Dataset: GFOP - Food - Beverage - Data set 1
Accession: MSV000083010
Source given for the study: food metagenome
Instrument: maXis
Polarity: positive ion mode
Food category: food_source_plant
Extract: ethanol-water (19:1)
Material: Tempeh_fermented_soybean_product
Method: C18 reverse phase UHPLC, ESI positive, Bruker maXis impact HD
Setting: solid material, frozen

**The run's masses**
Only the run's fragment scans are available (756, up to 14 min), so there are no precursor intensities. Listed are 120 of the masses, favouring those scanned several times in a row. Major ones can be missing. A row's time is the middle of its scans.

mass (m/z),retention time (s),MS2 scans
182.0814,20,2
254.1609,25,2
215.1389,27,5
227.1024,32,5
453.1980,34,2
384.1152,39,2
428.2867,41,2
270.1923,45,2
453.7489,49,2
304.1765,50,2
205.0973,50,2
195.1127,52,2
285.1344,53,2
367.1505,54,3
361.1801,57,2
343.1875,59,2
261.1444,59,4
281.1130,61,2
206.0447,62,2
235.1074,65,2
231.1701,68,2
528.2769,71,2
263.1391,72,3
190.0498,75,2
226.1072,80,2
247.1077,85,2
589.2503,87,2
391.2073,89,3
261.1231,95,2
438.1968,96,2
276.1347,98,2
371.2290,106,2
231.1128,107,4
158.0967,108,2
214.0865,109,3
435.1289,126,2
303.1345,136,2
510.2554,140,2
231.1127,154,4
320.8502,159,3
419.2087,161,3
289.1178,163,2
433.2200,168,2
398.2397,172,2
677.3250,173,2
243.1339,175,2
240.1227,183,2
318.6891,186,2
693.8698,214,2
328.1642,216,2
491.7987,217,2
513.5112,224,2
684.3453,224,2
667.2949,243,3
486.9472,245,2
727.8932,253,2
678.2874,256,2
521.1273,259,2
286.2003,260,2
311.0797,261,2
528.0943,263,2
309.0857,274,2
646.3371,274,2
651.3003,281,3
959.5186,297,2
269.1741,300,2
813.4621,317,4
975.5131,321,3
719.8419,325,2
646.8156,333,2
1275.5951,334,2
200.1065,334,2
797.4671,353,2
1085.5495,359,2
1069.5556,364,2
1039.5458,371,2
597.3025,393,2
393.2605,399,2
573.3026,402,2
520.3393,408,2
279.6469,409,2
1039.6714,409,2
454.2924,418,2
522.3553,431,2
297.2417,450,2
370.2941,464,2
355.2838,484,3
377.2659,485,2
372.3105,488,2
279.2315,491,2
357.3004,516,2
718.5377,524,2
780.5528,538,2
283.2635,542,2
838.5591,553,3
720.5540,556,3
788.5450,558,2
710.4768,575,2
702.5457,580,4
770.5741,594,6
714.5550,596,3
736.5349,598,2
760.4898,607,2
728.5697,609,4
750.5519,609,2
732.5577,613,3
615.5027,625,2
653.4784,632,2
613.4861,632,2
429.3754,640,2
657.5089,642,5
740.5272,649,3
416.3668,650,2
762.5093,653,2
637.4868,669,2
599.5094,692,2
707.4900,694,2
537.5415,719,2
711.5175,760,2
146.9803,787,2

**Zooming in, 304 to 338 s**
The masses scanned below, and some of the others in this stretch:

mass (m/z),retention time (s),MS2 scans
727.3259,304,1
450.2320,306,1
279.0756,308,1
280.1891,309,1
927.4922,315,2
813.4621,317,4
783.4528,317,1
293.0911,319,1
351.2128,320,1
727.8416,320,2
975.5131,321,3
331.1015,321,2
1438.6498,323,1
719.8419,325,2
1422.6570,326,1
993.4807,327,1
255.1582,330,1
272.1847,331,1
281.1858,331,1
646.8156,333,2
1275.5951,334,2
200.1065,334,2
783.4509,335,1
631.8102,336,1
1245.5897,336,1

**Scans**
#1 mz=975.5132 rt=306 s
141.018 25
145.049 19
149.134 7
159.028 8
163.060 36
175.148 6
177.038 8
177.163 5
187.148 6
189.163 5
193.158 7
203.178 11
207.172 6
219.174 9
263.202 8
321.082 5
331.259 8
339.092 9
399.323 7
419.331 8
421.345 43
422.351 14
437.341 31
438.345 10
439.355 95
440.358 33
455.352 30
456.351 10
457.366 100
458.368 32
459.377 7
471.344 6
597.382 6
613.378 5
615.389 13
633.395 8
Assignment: Tentative composition C48H79O20+. Another ion of the same compound would help confirm this.

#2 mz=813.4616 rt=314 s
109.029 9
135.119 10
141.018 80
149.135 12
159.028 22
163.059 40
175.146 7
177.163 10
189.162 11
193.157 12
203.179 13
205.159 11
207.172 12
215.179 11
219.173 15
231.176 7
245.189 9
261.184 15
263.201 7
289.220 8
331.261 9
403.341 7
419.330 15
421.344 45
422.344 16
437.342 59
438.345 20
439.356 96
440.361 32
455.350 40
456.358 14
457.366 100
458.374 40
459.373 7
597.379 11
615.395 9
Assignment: [M+H]+ of C42H68O15; a weak lead is Kudzusaponin SA1, CC1(C)CC2C3=CCC4C5(C)CCC(OC6OC(C(=O)O)C(O)C(O)C6OC6OC(CO)C(O)C(O)C6O)C(C)(CO)C5CCC4(C)C3(C)CCC2(C)C(O)C1O or something close to it. A better scan would help confirm this. (p = 0.52).
Annotated peaks: m/z 109.029 C6H5O2+; m/z 141.018 C6H5O4+; m/z 203.179 C15H23+; m/z 205.159 C14H21O+; m/z 231.176 C16H23O+; m/z 263.201 C17H27O2+; m/z 403.341 C23H47O5+; m/z 419.330 C30H43O+; m/z 437.342 C30H45O2+; m/z 439.356 C30H47O2+; m/z 457.366 C30H49O3+; m/z 458.374 C30H50O3+•
Structure candidates for C42H68O15 [M+H]+, most likely first: 0.29 Kudzusaponin SA1, CC1(C)CC2C3=CCC4C5(C)CCC(OC6OC(C(=O)O)C(O)C(O)C6OC6OC(CO)C(O)C(O)C6O)C(C)(CO)C5CCC4(C)C3(C)CCC2(C)C(O)C1O; 0.03 CC1(CO)CCC2(CO)C(O)CC3(C)C(=CCC4C5(C)CCC(OC6OC(C(=O)O)C(O)C(OC7OC(CO)C(O)C(O)C7O)C6O)C(C)(C)C5CCC43C)C2C1; 0.03 CC1(CO)CC(O)C2(C)CCC3(C)C(=CCC4C5(C)CCC(OC6OC(C(=O)O)C(O)C(O)C6OC6OC(CO)C(O)C(O)C6O)C(C)(CO)C5CCC43C)C2C1; 0.65 something else

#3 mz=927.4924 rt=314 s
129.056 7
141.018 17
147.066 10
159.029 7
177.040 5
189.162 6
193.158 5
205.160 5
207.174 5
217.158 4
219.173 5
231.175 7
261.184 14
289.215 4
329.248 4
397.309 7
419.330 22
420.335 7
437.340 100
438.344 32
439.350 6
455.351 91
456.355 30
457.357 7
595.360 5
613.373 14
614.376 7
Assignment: C47H75O18+; most likely C47H74O18 as [M+H]+. No structure assigned. (p = 0.95). Class: Prenol lipids.
Annotated peaks: m/z 129.056 C6H9O3+; m/z 141.018 C6H5O4+; m/z 147.066 C6H11O4+; m/z 159.029 C6H7O5+; m/z 177.040 C6H9O6+; m/z 205.160 C14H21O+; m/z 207.174 C14H23O+; m/z 217.158 C15H21O+; m/z 231.175 C16H23O+; m/z 261.184 C17H25O2+; m/z 329.248 C22H33O2+; m/z 397.309 C27H41O2+; m/z 419.330 C30H43O+; m/z 437.340 C30H45O2+; m/z 455.351 C30H47O3+; m/z 613.373 C36H53O8+

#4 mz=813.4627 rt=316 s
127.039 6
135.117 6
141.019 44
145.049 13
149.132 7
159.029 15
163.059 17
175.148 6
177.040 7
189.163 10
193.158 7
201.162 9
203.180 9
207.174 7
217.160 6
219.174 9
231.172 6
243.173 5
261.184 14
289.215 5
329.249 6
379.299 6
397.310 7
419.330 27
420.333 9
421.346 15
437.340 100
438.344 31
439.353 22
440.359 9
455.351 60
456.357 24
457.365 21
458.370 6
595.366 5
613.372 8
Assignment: [M+H]+ of C42H68O15; a weak lead is Kudzusaponin SA1, CC1(C)CC2C3=CCC4C5(C)CCC(OC6OC(C(=O)O)C(O)C(O)C6OC6OC(CO)C(O)C(O)C6O)C(C)(CO)C5CCC4(C)C3(C)CCC2(C)C(O)C1O or something close to it. (p = 0.51).
Annotated peaks: m/z 127.039 C6H7O3+; m/z 135.117 C10H15+; m/z 141.019 C6H5O4+; m/z 145.049 C6H9O4+; m/z 149.132 C11H17+; m/z 159.029 C6H7O5+; m/z 175.148 C13H19+; m/z 177.040 C6H9O6+; m/z 203.180 C15H23+; m/z 207.174 C14H23O+; m/z 217.160 C15H21O+; m/z 219.174 C15H23O+; m/z 329.249 C22H33O2+; m/z 379.299 C27H39O+; m/z 397.310 C27H41O2+; m/z 419.330 C30H43O+; m/z 421.346 C30H45O+; m/z 437.340 C30H45O2+; m/z 455.351 C30H47O3+
Structure candidates for C42H68O15 [M+H]+, most likely first: 0.13 Kudzusaponin SA1, CC1(C)CC2C3=CCC4C5(C)CCC(OC6OC(C(=O)O)C(O)C(O)C6OC6OC(CO)C(O)C(O)C6O)C(C)(CO)C5CCC4(C)C3(C)CCC2(C)C(O)C1O; 0.08 CC1(CO)CCC2(CO)C(O)CC3(C)C(=CCC4C5(C)CCC(OC6OC(C(=O)O)C(O)C(OC7OC(CO)C(O)C(O)C7O)C6O)C(C)(C)C5CCC43C)C2C1; 0.79 something else

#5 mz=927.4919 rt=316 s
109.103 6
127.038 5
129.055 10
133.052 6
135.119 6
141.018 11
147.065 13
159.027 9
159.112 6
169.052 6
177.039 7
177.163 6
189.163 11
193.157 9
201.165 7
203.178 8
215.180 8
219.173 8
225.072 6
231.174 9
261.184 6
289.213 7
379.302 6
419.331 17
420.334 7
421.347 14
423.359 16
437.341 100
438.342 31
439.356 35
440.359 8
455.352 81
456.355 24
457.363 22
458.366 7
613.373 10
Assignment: C47H75O18+; most likely C47H74O18 as [M+H]+. No structure assigned. (p = 0.92). Class: Prenol lipids.
Annotated peaks: m/z 109.103 C8H13+; m/z 129.055 C6H9O3+; m/z 141.018 C6H5O4+; m/z 147.065 C6H11O4+; m/z 177.039 C6H9O6+; m/z 201.165 C15H21+; m/z 215.180 C16H23+; m/z 231.174 C16H23O+; m/z 379.302 C27H39O+; m/z 419.331 C30H43O+; m/z 421.347 C30H45O+; m/z 437.341 C30H45O2+; m/z 439.356 C30H47O2+; m/z 455.352 C30H47O3+; m/z 613.373 C36H53O8+

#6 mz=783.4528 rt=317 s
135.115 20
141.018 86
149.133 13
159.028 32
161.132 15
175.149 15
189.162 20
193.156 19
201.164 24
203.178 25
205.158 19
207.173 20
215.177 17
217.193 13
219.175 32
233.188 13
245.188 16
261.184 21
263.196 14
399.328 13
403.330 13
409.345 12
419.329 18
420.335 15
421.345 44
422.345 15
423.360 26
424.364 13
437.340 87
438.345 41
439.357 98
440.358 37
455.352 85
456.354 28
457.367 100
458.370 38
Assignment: By mass alone: 161.132 C12H17+, 149.133 C11H17+. No formula scored well. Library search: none.

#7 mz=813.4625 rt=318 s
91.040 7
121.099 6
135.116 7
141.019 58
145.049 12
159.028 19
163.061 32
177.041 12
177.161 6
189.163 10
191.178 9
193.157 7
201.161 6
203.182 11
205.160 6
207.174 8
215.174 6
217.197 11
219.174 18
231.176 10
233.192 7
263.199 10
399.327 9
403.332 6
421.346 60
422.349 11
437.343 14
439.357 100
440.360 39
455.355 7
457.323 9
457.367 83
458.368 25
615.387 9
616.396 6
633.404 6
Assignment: [M+H]+ of C42H68O15; a weak lead is Kudzusaponin SA1, CC1(C)CC2C3=CCC4C5(C)CCC(OC6OC(C(=O)O)C(O)C(O)C6OC6OC(CO)C(O)C(O)C6O)C(C)(CO)C5CCC4(C)C3(C)CCC2(C)C(O)C1O or something close to it. (p = 0.52).
Annotated peaks: m/z 91.040 C3H7O3+; m/z 141.019 C6H5O4+; m/z 145.049 C6H9O4+; m/z 159.028 C6H7O5+; m/z 163.061 C6H11O5+; m/z 177.041 C6H9O6+; m/z 205.160 C14H21O+; m/z 207.174 C14H23O+; m/z 219.174 C15H23O+; m/z 231.176 C16H23O+; m/z 233.192 C16H25O+; m/z 399.327 C27H43O2+; m/z 421.346 C30H45O+; m/z 437.343 C30H45O2+; m/z 439.357 C30H47O2+; m/z 455.355 C30H47O3+; m/z 457.367 C30H49O3+; m/z 633.404 C36H57O9+ (C6H12O6 lost)
Structure candidates for C42H68O15 [M+H]+, most likely first: 0.35 Kudzusaponin SA1, CC1(C)CC2C3=CCC4C5(C)CCC(OC6OC(C(=O)O)C(O)C(O)C6OC6OC(CO)C(O)C(O)C6O)C(C)(CO)C5CCC4(C)C3(C)CCC2(C)C(O)C1O; 0.04 CC1(CO)CCC2(CO)C(O)CC3(C)C(=CCC4C5(C)CCC(OC6OC(C(=O)O)C(O)C(OC7OC(CO)C(O)C(O)C7O)C6O)C(C)(C)C5CCC43C)C2C1; 0.04 CC1(CO)CC(O)C2(C)CCC3(C)C(=CCC4C5(C)CCC(OC6OC(C(=O)O)C(O)C(O)C6OC6OC(CO)C(O)C(O)C6O)C(C)(CO)C5CCC43C)C2C1; 0.57 something else

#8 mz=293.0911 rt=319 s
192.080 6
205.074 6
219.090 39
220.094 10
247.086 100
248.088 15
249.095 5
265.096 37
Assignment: C17H13N2O3+; most likely C17H12N2O3 as [M+H]+. No structure assigned.

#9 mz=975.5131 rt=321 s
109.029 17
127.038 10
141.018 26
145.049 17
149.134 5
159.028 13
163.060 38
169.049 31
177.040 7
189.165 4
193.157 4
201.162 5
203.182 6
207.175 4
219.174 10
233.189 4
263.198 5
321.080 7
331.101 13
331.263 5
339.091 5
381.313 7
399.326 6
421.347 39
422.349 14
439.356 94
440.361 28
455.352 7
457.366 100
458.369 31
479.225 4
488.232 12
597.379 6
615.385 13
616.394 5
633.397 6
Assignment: C48H79O20+; most likely C48H78O20 as [M+H]+. No structure assigned. (p = 0.96).
Annotated peaks: m/z 109.029 C6H5O2+; m/z 141.018 C6H5O4+; m/z 145.049 C6H9O4+; m/z 149.134 C11H17+; m/z 159.028 C6H7O5+; m/z 163.060 C6H11O5+; m/z 169.049 C8H9O4+; m/z 177.040 C6H9O6+; m/z 189.165 C14H21+; m/z 207.175 C14H23O+; m/z 219.174 C15H23O+; m/z 233.189 C16H25O+; m/z 331.263 C22H35O2+; m/z 339.091 C12H19O11+; m/z 399.326 C27H43O2+; m/z 421.347 C30H45O+; m/z 439.356 C30H47O2+; m/z 455.352 C30H47O3+; m/z 457.366 C30H49O3+; m/z 479.225 C32H31O4+; m/z 597.379 C36H53O7+

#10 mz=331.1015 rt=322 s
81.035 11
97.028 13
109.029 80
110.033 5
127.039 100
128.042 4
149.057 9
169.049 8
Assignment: The ion is C14H19O9+. (p = 1.00). Class: Carboxylic acids and derivatives.
Annotated peaks: m/z 81.035 C5H5O+; m/z 97.028 C5H5O2+; m/z 109.029 C6H5O2+; m/z 127.039 C6H7O3+; m/z 169.049 C8H9O4+ (C6H10O5 lost)
Structure candidates for C14H20O10 [M+H-H2O]+, most likely first: 0.18 CC(=O)OCC1OC(O)C(OC(C)=O)C(OC(C)=O)C1OC(C)=O; 0.82 something else

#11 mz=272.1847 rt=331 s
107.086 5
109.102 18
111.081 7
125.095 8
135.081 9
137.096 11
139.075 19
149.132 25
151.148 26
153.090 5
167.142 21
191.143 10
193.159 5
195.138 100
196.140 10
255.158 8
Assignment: C14H26NO4+; most likely C14H22O4 as [M+NH4]+. No structure assigned. (p = 0.98).
Annotated peaks: m/z 107.086 C8H11+ (C6H15NO4 lost); m/z 109.102 C8H13+ (C6H13NO4 lost); m/z 111.081 C7H11O+ (C7H15NO3 lost); m/z 135.081 C9H11O+; m/z 137.096 C9H13O+ (C5H13NO3 lost); m/z 139.075 C8H11O2+ (C6H15NO2 lost); m/z 149.132 C11H17+ (C3H9NO4 lost); m/z 151.148 C11H19+ (C3H7NO4 lost); m/z 191.143 C13H19O+; m/z 193.159 C13H21O+ (CH5NO3 lost); m/z 195.138 C12H19O2+ (C2H7NO2 lost)

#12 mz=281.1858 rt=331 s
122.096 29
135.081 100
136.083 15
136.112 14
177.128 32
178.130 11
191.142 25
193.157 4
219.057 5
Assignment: Formula candidates: C15H25N2O3+, score 0.50. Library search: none.

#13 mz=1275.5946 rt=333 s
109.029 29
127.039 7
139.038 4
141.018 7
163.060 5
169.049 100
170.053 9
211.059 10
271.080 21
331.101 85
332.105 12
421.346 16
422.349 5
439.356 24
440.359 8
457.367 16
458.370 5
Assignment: [M+H]+ of C61H94O28; probably Soyasaponin Af, CC(=O)OCC1OC(OC2C(O)COC(OC3C(O)C(C)(C)CC4C5=CCC6C7(C)CCC(OC8OC(C(=O)O)C(O)C(O)C8OC8OC(CO)C(O)C(O)C8O)C(C)(CO)C7CCC6(C)C5(C)CCC43C)C2O)C(OC(C)=O)C(OC(C)=O)C1OC(C)=O or a near isomer. (p = 0.78). Class: Organooxygen compounds.
Annotated peaks: m/z 109.029 C6H5O2+; m/z 127.039 C6H7O3+; m/z 139.038 C7H7O3+; m/z 141.018 C6H5O4+; m/z 163.060 C6H11O5+; m/z 169.049 C8H9O4+; m/z 211.059 C10H11O5+; m/z 331.101 C14H19O9+; m/z 421.346 C30H45O+; m/z 439.356 C30H47O2+; m/z 457.367 C30H49O3+

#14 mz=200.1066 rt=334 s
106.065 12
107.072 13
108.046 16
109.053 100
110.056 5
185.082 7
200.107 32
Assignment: C13H14NO+; most likely C13H13NO as [M+H]+. No structure assigned. (p = 0.99). Class: Benzene and substituted derivatives.
Annotated peaks: m/z 106.065 C7H8N+ (C6H6O lost); m/z 107.072 C7H9N+•; m/z 109.053 C6H7NO+•; m/z 200.107 precursor

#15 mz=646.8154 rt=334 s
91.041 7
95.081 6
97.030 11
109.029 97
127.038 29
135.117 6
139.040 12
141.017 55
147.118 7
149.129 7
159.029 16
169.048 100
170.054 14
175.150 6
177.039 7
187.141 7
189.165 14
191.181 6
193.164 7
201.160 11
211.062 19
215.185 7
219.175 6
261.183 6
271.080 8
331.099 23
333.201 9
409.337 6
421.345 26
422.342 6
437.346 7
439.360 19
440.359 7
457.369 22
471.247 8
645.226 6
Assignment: By mass alone: 149.129 C6H17N2O2+, 147.118 C11H15+, 139.040 C7H7O3+, 135.117 C10H15+. No formula scored well. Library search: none.

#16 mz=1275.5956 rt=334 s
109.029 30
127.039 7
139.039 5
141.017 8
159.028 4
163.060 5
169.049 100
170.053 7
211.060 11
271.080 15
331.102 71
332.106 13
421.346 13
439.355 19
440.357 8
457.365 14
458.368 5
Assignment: [M+H]+ of C61H94O28; probably Soyasaponin Af, CC(=O)OCC1OC(OC2C(O)COC(OC3C(O)C(C)(C)CC4C5=CCC6C7(C)CCC(OC8OC(C(=O)O)C(O)C(O)C8OC8OC(CO)C(O)C(O)C8O)C(C)(CO)C7CCC6(C)C5(C)CCC43C)C2O)C(OC(C)=O)C(OC(C)=O)C1OC(C)=O or a near isomer. (p = 0.78). Class: Organooxygen compounds.
Annotated peaks: m/z 109.029 C6H5O2+; m/z 127.039 C6H7O3+; m/z 139.039 C7H7O3+; m/z 163.060 C6H11O5+; m/z 169.049 C8H9O4+; m/z 211.060 C10H11O5+; m/z 331.102 C14H19O9+; m/z 421.346 C30H45O+

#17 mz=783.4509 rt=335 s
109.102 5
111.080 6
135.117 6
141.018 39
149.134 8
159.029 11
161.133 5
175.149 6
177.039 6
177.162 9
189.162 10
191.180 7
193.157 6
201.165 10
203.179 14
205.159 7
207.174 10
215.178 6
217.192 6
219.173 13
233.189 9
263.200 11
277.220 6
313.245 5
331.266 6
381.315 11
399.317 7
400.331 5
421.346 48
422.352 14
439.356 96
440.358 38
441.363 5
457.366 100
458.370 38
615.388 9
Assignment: C41H67O14+; most likely C41H66O14 as [M+H]+. No structure assigned. (p = 0.96).
Annotated peaks: m/z 109.102 C8H13+; m/z 111.080 C7H11O+; m/z 135.117 C10H15+; m/z 141.018 C6H5O4+; m/z 159.029 C6H7O5+; m/z 161.133 C12H17+; m/z 175.149 C13H19+; m/z 177.039 C6H9O6+; m/z 191.180 C14H23+; m/z 201.165 C15H21+; m/z 205.159 C14H21O+; m/z 207.174 C14H23O+; m/z 263.200 C17H27O2+; m/z 331.266 C22H35O2+; m/z 381.315 C27H41O+; m/z 421.346 C30H45O+; m/z 439.356 C30H47O2+; m/z 457.366 C30H49O3+; m/z 615.388 C36H55O8+ (C5H12O6 lost)

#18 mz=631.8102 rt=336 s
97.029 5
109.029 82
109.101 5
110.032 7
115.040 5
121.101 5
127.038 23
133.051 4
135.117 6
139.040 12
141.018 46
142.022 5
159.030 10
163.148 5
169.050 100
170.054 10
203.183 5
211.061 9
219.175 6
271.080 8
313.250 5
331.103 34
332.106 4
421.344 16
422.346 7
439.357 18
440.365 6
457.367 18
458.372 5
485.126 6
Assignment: By mass alone: 139.040 C7H7O3+, 135.117 C10H15+, 121.101 C9H13+, 97.029 C5H5O2+. No formula scored well. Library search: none.

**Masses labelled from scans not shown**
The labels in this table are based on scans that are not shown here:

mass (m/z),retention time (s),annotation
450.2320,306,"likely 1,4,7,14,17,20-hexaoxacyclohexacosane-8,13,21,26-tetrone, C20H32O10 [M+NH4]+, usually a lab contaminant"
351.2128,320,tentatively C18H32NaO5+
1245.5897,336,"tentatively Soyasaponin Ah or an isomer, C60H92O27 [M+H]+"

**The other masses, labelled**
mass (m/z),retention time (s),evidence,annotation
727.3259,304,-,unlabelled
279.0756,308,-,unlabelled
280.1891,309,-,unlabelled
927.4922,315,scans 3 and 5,probably C47H74O18 [M+H]+
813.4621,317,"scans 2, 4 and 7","tentatively Kudzusaponin SA1 or an isomer, C42H68O15 [M+H]+"
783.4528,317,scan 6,unlabelled
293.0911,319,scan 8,probably C17H12N2O3 [M+H]+
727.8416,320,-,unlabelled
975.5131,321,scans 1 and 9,probably C48H78O20 [M+H]+
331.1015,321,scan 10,C14H19O9+
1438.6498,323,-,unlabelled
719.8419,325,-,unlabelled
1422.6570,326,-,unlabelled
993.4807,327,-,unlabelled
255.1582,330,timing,probably [M+H]+ of the molecule that gives 272.1847 (C14H22O4)
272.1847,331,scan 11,probably C14H22O4 [M+NH4]+
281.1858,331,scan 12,unlabelled
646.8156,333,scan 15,unlabelled
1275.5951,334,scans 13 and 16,"likely Soyasaponin Af or an isomer, C61H94O28 [M+H]+"
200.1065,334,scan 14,probably C13H13NO [M+H]+
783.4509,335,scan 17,probably C41H66O14 [M+H]+
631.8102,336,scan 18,unlabelled

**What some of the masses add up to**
- At 331 s, 2 masses probably come from one molecule, C14H22O4: 272.1847 [M+NH4]+ and 255.1582 [M+H]+.